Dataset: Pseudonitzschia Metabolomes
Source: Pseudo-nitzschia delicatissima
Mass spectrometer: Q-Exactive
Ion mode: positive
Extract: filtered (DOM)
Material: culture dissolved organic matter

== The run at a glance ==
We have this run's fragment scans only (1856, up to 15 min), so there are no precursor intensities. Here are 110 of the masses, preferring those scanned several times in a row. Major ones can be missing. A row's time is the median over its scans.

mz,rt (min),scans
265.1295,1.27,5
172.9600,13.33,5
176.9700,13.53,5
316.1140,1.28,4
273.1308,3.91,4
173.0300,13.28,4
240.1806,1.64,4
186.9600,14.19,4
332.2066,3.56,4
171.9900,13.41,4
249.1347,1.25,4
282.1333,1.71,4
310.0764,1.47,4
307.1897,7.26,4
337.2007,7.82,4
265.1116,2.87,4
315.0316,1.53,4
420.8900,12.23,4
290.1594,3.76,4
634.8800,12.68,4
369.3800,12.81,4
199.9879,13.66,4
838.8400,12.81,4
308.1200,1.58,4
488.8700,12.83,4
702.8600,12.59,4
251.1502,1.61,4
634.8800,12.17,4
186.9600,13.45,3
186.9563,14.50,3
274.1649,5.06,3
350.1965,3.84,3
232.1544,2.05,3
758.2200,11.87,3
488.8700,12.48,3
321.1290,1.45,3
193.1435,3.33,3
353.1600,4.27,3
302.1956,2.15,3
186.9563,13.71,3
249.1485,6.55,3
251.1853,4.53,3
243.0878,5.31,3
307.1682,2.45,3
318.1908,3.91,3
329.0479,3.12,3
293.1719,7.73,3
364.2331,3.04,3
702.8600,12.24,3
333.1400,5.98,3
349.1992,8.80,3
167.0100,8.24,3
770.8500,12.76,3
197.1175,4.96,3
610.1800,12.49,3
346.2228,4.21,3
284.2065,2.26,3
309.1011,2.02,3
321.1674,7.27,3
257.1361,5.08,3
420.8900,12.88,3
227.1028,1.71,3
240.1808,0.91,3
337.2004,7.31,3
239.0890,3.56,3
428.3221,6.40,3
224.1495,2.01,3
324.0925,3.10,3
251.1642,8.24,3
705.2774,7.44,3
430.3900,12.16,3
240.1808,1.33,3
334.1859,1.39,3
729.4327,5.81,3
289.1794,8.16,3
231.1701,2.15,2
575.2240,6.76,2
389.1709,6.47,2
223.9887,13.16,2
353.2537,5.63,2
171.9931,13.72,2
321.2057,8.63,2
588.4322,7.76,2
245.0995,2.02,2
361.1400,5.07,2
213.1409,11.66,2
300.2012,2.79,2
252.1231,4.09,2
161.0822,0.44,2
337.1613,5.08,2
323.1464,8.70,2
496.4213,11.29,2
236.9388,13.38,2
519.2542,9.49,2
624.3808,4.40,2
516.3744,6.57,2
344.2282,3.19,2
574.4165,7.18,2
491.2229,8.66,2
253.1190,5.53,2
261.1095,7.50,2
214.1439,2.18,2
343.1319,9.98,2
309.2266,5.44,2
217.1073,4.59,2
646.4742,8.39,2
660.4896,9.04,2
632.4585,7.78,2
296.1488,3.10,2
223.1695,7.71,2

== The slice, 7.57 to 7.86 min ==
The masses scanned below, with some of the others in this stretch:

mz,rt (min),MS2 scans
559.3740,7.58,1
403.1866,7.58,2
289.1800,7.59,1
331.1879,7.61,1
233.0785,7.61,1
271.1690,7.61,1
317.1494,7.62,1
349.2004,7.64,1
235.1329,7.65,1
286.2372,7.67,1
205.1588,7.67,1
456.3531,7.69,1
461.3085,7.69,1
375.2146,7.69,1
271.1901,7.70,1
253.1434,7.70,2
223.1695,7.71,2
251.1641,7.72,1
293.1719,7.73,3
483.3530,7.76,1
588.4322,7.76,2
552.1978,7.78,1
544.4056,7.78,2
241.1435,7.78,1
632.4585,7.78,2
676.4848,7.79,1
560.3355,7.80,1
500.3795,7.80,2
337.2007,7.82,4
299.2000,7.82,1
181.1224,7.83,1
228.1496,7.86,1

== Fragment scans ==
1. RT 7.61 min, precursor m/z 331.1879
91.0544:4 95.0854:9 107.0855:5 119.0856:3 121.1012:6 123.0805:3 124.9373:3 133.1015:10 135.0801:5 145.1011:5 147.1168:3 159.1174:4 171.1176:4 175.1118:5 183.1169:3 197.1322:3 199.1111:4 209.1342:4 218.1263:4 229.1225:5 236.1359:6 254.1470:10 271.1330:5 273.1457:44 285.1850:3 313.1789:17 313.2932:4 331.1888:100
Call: Assigned ions: 313.1789 C18H26NaO3+, 273.1457 C15H22NaO3+. Ion formula probably C18H28NaO4+.

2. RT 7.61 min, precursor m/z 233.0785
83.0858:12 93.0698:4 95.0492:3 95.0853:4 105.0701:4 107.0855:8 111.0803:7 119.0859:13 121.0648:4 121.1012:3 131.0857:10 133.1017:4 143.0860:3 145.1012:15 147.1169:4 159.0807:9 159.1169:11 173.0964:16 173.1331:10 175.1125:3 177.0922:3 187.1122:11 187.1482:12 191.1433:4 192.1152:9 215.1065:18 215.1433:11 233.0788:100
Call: Peaks explained: 159.0807 C11H11O+, 131.0857 C10H11+, 119.0859 C9H11+, 83.0858 C6H11+. C11H14NaO4+; most likely C11H14O4 as [M+Na]+. No structure assigned.

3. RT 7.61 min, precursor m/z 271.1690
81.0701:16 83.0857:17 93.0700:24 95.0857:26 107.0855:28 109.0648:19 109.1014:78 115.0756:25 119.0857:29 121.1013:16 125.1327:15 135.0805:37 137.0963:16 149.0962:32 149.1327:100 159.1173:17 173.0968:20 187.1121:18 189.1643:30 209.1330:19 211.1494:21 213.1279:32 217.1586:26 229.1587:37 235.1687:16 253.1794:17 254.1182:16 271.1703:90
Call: Losses from the precursor: C2H2O to 229.1587. Assigned product ions: 229.1587 C16H21O+, 149.1327 C11H17+, 109.1014 C8H13+. Ion formula probably C18H23O2+.

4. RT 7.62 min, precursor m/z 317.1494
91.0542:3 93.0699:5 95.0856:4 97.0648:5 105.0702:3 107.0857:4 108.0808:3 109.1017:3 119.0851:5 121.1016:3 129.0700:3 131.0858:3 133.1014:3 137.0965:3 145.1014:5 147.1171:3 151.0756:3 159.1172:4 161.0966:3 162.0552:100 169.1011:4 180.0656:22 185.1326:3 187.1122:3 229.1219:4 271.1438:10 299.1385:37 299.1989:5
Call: Fragment formulas: 299.1385 C17H19N2O3+, 271.1438 C16H19N2O2+, 180.0656 C9H10NO3+, 162.0552 C9H8NO2+. C17H21N2O4+; most likely C17H20N2O4 as [M+H]+. No structure assigned.

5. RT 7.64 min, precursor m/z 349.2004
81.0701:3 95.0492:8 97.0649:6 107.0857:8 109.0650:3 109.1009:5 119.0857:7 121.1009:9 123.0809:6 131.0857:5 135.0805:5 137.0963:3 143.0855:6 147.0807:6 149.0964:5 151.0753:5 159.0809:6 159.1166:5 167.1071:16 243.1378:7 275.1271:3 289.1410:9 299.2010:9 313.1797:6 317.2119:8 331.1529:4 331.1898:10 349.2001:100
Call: Assigned ions: 331.1898 C20H27O4+, 167.1071 C10H15O2+. Composition C20H29O5+; not identified further.

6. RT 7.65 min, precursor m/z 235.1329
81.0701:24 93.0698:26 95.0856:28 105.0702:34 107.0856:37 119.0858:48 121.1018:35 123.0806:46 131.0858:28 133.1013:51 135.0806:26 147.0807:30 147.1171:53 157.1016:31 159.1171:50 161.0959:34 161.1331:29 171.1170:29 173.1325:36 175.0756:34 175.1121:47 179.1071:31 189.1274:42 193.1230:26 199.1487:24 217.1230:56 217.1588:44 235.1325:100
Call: Fragment formulas: 217.1230 C14H17O2+, 147.1171 C11H15+. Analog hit: artemisinin | CC1CCC2C(C)C(=O)OC3OC4(C)CCC1C32OO4 | [M+H-H2O]+ | delta -30.0106 | -CH2O. 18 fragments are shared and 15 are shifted. Ion formula C14H19O3+. Treat the relationship as a lead only.

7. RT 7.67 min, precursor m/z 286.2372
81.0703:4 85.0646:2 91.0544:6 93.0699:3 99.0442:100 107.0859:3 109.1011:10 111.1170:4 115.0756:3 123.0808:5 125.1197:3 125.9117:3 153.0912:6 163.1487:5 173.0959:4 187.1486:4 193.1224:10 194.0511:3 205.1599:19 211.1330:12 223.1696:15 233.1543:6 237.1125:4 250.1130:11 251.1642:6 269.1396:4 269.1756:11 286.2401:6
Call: Ion formula probably C16H32NO3+. A better scan would help confirm this.

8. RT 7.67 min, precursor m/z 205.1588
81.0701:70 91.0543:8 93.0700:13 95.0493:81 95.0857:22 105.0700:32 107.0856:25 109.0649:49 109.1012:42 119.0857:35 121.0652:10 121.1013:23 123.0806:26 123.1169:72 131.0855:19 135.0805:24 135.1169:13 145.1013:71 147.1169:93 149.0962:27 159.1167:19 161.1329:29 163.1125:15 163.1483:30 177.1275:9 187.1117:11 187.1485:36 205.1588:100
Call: Assigned ions: 147.1169 C11H15+, 95.0493 C6H7O+. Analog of b-Caryophyllene oxide (C=C1CCC2OC2(C)CCC2C1CC2(C)C); mass difference -16.0313, -CH4. (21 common, 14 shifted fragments) That gives C14H20O ([M+H]+). The formula is firmer than the structure.

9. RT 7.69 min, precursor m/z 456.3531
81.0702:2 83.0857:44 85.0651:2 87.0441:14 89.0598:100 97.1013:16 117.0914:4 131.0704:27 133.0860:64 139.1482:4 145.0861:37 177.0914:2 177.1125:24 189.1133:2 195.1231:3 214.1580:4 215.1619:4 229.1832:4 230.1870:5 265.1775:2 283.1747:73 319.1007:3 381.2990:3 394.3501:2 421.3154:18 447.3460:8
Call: Fragments: 283.1747 C12H27O7+, 133.0860 C6H13O3+, 89.0598 C4H9O2+. C22H50NO8+; most likely C22H46O8 as [M+NH4]+. No structure assigned.

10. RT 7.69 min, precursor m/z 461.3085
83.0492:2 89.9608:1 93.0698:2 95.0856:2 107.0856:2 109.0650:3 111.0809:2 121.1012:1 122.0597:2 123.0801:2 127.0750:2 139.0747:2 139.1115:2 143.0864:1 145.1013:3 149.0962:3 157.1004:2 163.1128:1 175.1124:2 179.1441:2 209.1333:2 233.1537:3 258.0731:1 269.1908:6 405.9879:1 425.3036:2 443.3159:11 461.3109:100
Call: Comes out with scan 9, and the two masses fit one molecule, C22H46O8, as [M+NH4]+ there and [M+Na]+ here. So this ion is probably C22H46NaO8+.

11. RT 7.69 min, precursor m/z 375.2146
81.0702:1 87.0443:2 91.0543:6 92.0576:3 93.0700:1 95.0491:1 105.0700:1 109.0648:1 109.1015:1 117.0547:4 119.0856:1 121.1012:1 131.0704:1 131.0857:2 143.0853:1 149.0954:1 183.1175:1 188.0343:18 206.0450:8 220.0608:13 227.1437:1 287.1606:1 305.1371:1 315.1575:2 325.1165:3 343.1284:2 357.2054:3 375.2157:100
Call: Losses from the precursor: H2O to 357.2054. Assigned ions: 357.2054 C20H30NaO4+, 315.1575 C17H24NaO4+, 117.0547 C5H9O3+, 91.0543 C7H7+. C20H32NaO5+; most likely C20H32O5 as [M+Na]+. No structure assigned.

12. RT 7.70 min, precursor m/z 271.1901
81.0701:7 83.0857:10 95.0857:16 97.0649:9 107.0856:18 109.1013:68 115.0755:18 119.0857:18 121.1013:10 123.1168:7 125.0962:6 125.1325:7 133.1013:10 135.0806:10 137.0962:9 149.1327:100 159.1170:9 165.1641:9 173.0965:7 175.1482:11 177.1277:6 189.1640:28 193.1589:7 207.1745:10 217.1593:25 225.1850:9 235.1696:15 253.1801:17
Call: Assigned ions: 189.1640 C14H21+, 149.1327 C11H17+, 109.1013 C8H13+. C15H27O4+; most likely C15H26O4 as [M+H]+. No structure assigned.

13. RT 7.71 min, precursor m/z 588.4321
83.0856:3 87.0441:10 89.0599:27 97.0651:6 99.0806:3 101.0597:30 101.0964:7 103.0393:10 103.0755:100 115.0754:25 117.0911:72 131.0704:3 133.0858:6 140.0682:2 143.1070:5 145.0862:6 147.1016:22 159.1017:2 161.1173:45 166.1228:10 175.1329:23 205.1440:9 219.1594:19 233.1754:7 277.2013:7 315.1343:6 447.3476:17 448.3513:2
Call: Assigned product ions: 161.1173 C8H17O3+, 117.0911 C6H13O2+, 115.0754 C6H11O2+, 103.0755 C5H11O2+, 101.0597 C5H9O2+, 89.0599 C4H9O2+. C28H62NO11+; most likely C28H58O11 as [M+NH4]+. No structure assigned. Likely class: Organooxygen compounds.

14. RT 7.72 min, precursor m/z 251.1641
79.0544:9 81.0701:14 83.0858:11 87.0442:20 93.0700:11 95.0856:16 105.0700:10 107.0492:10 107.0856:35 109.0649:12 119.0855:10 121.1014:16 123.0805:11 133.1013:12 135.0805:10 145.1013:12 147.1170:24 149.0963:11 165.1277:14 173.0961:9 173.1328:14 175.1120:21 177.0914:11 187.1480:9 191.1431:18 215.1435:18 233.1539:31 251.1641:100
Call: Fragments: 233.1539 C15H21O2+, 107.0856 C8H11+. C15H23O3+; most likely C15H22O3 as [M+H]+. No structure assigned.

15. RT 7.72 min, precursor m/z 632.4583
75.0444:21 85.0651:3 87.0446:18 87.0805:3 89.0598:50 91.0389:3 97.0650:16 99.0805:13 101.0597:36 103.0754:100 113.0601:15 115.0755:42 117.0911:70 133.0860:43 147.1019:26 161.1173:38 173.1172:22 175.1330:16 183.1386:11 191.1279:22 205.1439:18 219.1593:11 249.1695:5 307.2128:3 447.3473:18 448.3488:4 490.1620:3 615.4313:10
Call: Fragment formulas: 117.0911 C6H13O2+, 103.0754 C5H11O2+, 89.0598 C4H9O2+. C30H66NO12+; most likely C30H62O12 as [M+NH4]+. No structure assigned. Likely class: Organooxygen compounds.

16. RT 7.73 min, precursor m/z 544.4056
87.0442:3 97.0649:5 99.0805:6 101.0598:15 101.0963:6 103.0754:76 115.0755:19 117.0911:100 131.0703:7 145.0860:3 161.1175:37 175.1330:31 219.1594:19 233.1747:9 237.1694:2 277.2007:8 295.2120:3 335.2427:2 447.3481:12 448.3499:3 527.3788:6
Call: Peaks explained: 219.1594 C11H23O4+, 175.1330 C9H19O3+, 161.1175 C8H17O3+, 117.0911 C6H13O2+, 115.0755 C6H11O2+, 103.0754 C5H11O2+. C26H58NO10+; most likely C26H54O10 as [M+NH4]+. No structure assigned.
Chance of each structure for C26H54O10 [M+NH4]+:
- CC(O)COC(C)COC(C)COC(C)COC(C)COC(C)COC(C)COC(C)COCCO (in silico) (15%)
- CCOCC(O)COC(C)COC(C)COC(C)COC(C)COC(C)COC(C)COC(C)CO (5%)
- CC(CO)OCC(C)OCC(C)OCC(C)OCC(C)OCC(C)OCC(C)OCC(C)OCCO (in silico) (5%)
- something else (75%)

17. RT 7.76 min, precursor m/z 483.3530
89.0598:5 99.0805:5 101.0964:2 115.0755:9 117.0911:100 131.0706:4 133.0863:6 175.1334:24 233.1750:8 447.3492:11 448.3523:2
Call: Fragment formulas: 175.1334 C9H19O3+, 117.0911 C6H13O2+, 115.0755 C6H11O2+. [M+H]+ of C24H50O9; best candidate, uncertain: PPG (8), CC(O)COC(C)COC(C)COC(C)COC(C)COC(C)COC(C)COC(C)CO. Likely class: Organooxygen compounds.
Chance of each structure for C24H50O9 [M+H]+:
- PPG (8), CC(O)COC(C)COC(C)COC(C)COC(C)COC(C)COC(C)COC(C)CO (61%)
- CC(O)COC(C)COC(C)COC(C)COCC(C)OCC(C)OCC(C)OCC(C)O (6%)
- OCCCOCCCOCCCOCCCOCCCOCCCOCCCOCCCO (6%)
- something else (27%)

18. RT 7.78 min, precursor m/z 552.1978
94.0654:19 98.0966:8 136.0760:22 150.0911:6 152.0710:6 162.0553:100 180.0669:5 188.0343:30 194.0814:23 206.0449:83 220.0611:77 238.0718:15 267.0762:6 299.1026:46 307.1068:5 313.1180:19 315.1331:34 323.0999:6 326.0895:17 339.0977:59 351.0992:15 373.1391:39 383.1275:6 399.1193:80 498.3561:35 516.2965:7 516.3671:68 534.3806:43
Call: Ion formula probably C28H30N3O9+. Another ion of the same compound would help confirm this.

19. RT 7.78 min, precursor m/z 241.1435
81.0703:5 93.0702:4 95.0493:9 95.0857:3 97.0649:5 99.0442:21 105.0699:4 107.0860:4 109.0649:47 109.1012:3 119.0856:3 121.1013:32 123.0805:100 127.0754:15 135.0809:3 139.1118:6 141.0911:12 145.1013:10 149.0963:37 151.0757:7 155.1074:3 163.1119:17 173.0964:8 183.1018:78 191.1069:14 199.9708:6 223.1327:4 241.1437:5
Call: Fragment formulas: 183.1018 C10H15O3+, 149.0963 C10H13O+, 123.0805 C8H11O+, 121.1013 C9H13+, 109.0649 C7H9O+, 99.0442 C5H7O2+. Composition C13H21O4+; not identified further.

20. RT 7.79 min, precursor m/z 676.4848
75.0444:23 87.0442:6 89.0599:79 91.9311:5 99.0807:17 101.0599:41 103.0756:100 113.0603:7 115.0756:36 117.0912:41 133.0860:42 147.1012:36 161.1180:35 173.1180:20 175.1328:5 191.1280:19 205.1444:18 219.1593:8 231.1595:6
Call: Assigned ions: 133.0860 C6H13O3+, 103.0756 C5H11O2+, 89.0599 C4H9O2+. C32H70NO13+; most likely C32H66O13 as [M+NH4]+. No structure assigned.

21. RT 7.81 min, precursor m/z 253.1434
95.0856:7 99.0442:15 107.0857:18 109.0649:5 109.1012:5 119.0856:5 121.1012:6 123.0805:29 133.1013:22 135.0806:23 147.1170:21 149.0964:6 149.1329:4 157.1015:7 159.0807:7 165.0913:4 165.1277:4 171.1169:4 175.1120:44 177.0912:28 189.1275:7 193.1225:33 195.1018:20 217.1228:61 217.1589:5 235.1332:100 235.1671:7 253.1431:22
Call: Assigned ions: 235.1332 C14H19O3+, 217.1228 C14H17O2+, 193.1225 C12H17O2+, 175.1120 C12H15O+. C14H21O4+; most likely C14H20O4 as [M+H]+. No structure assigned.

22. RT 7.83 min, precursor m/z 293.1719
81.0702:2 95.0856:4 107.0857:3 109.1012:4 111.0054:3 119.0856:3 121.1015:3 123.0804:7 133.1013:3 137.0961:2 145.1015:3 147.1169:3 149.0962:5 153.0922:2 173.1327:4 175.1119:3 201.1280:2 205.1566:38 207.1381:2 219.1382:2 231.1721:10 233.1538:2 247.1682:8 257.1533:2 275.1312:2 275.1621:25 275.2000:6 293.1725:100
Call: Appears at about the same time as scan 12, and the two masses fit one molecule, C15H26O4, as [M+H]+ there and [M+Na]+ here. That would make the ion C15H26NaO4+.

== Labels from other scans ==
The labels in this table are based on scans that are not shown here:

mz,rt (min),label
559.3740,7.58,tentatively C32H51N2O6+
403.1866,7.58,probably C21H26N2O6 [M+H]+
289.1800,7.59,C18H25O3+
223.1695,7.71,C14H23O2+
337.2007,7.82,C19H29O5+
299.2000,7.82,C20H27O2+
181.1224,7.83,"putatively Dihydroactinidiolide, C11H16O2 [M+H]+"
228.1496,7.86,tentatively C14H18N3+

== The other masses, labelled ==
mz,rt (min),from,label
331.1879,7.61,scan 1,tentatively C18H28NaO4+
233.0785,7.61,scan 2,probably C11H14O4 [M+Na]+
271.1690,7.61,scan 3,tentatively C18H23O2+
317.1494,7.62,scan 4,probably C17H20N2O4 [M+H]+
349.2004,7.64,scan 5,C20H29O5+
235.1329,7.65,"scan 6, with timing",probably [M+H-H2O]+ of the molecule that gives 253.1434 (C14H20O4)
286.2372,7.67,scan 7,tentatively C16H32NO3+
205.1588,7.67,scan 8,probably C14H20O [M+H]+
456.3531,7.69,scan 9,"probably C22H46O8 [M+NH4]+, in a PEG-type series, so probably a contaminant"
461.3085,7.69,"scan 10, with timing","probably [M+Na]+ of the molecule that gives 456.3531 (C22H46O8), in a PEG-type series, so probably a contaminant"
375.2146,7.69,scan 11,probably C20H32O5 [M+Na]+
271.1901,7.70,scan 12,probably C15H26O4 [M+H]+
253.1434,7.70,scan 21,probably C14H20O4 [M+H]+
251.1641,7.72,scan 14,probably C15H22O3 [M+H]+
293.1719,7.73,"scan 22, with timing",probably [M+Na]+ of the molecule that gives 271.1901 (C15H26O4)
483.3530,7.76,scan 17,"tentatively PPG (8), C24H50O9 [M+H]+, usually a lab contaminant"
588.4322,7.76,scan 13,"probably C28H58O11 [M+NH4]+, in a PEG-type series, so probably a contaminant"
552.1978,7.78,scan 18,tentatively C28H30N3O9+
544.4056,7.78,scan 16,"probably C26H54O10 [M+NH4]+, in a PEG-type series, so probably a contaminant"
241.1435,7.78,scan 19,C13H21O4+
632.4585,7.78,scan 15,"probably C30H62O12 [M+NH4]+, in a PEG-type series, so probably a contaminant"
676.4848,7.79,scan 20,"probably C32H66O13 [M+NH4]+, in a PEG-type series, so probably a contaminant"
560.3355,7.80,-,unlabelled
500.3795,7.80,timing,"probably [M+NH4]+ of the molecule that gives 483.3530 (tentatively PPG (8)), usually a lab contaminant"

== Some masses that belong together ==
- At 7.69 min, 2 masses probably come from one molecule, C22H46O8, in a PEG-type series, so probably a contaminant: 456.3531 [M+NH4]+ and 461.3085 [M+Na]+.
- At 7.70 min, 2 masses probably come from one molecule, C15H26O4: 271.1901 [M+H]+ and 293.1719 [M+Na]+.
- At 7.70 min, 2 masses probably come from one molecule, C14H20O4: 253.1434 [M+H]+ and 235.1329 [M+H-H2O]+.
- At 7.76 min, 2 masses probably come from one molecule, tentatively PPG (8) (C24H50O9), usually a lab contaminant: 483.3530 [M+H]+ and 500.3795 [M+NH4]+.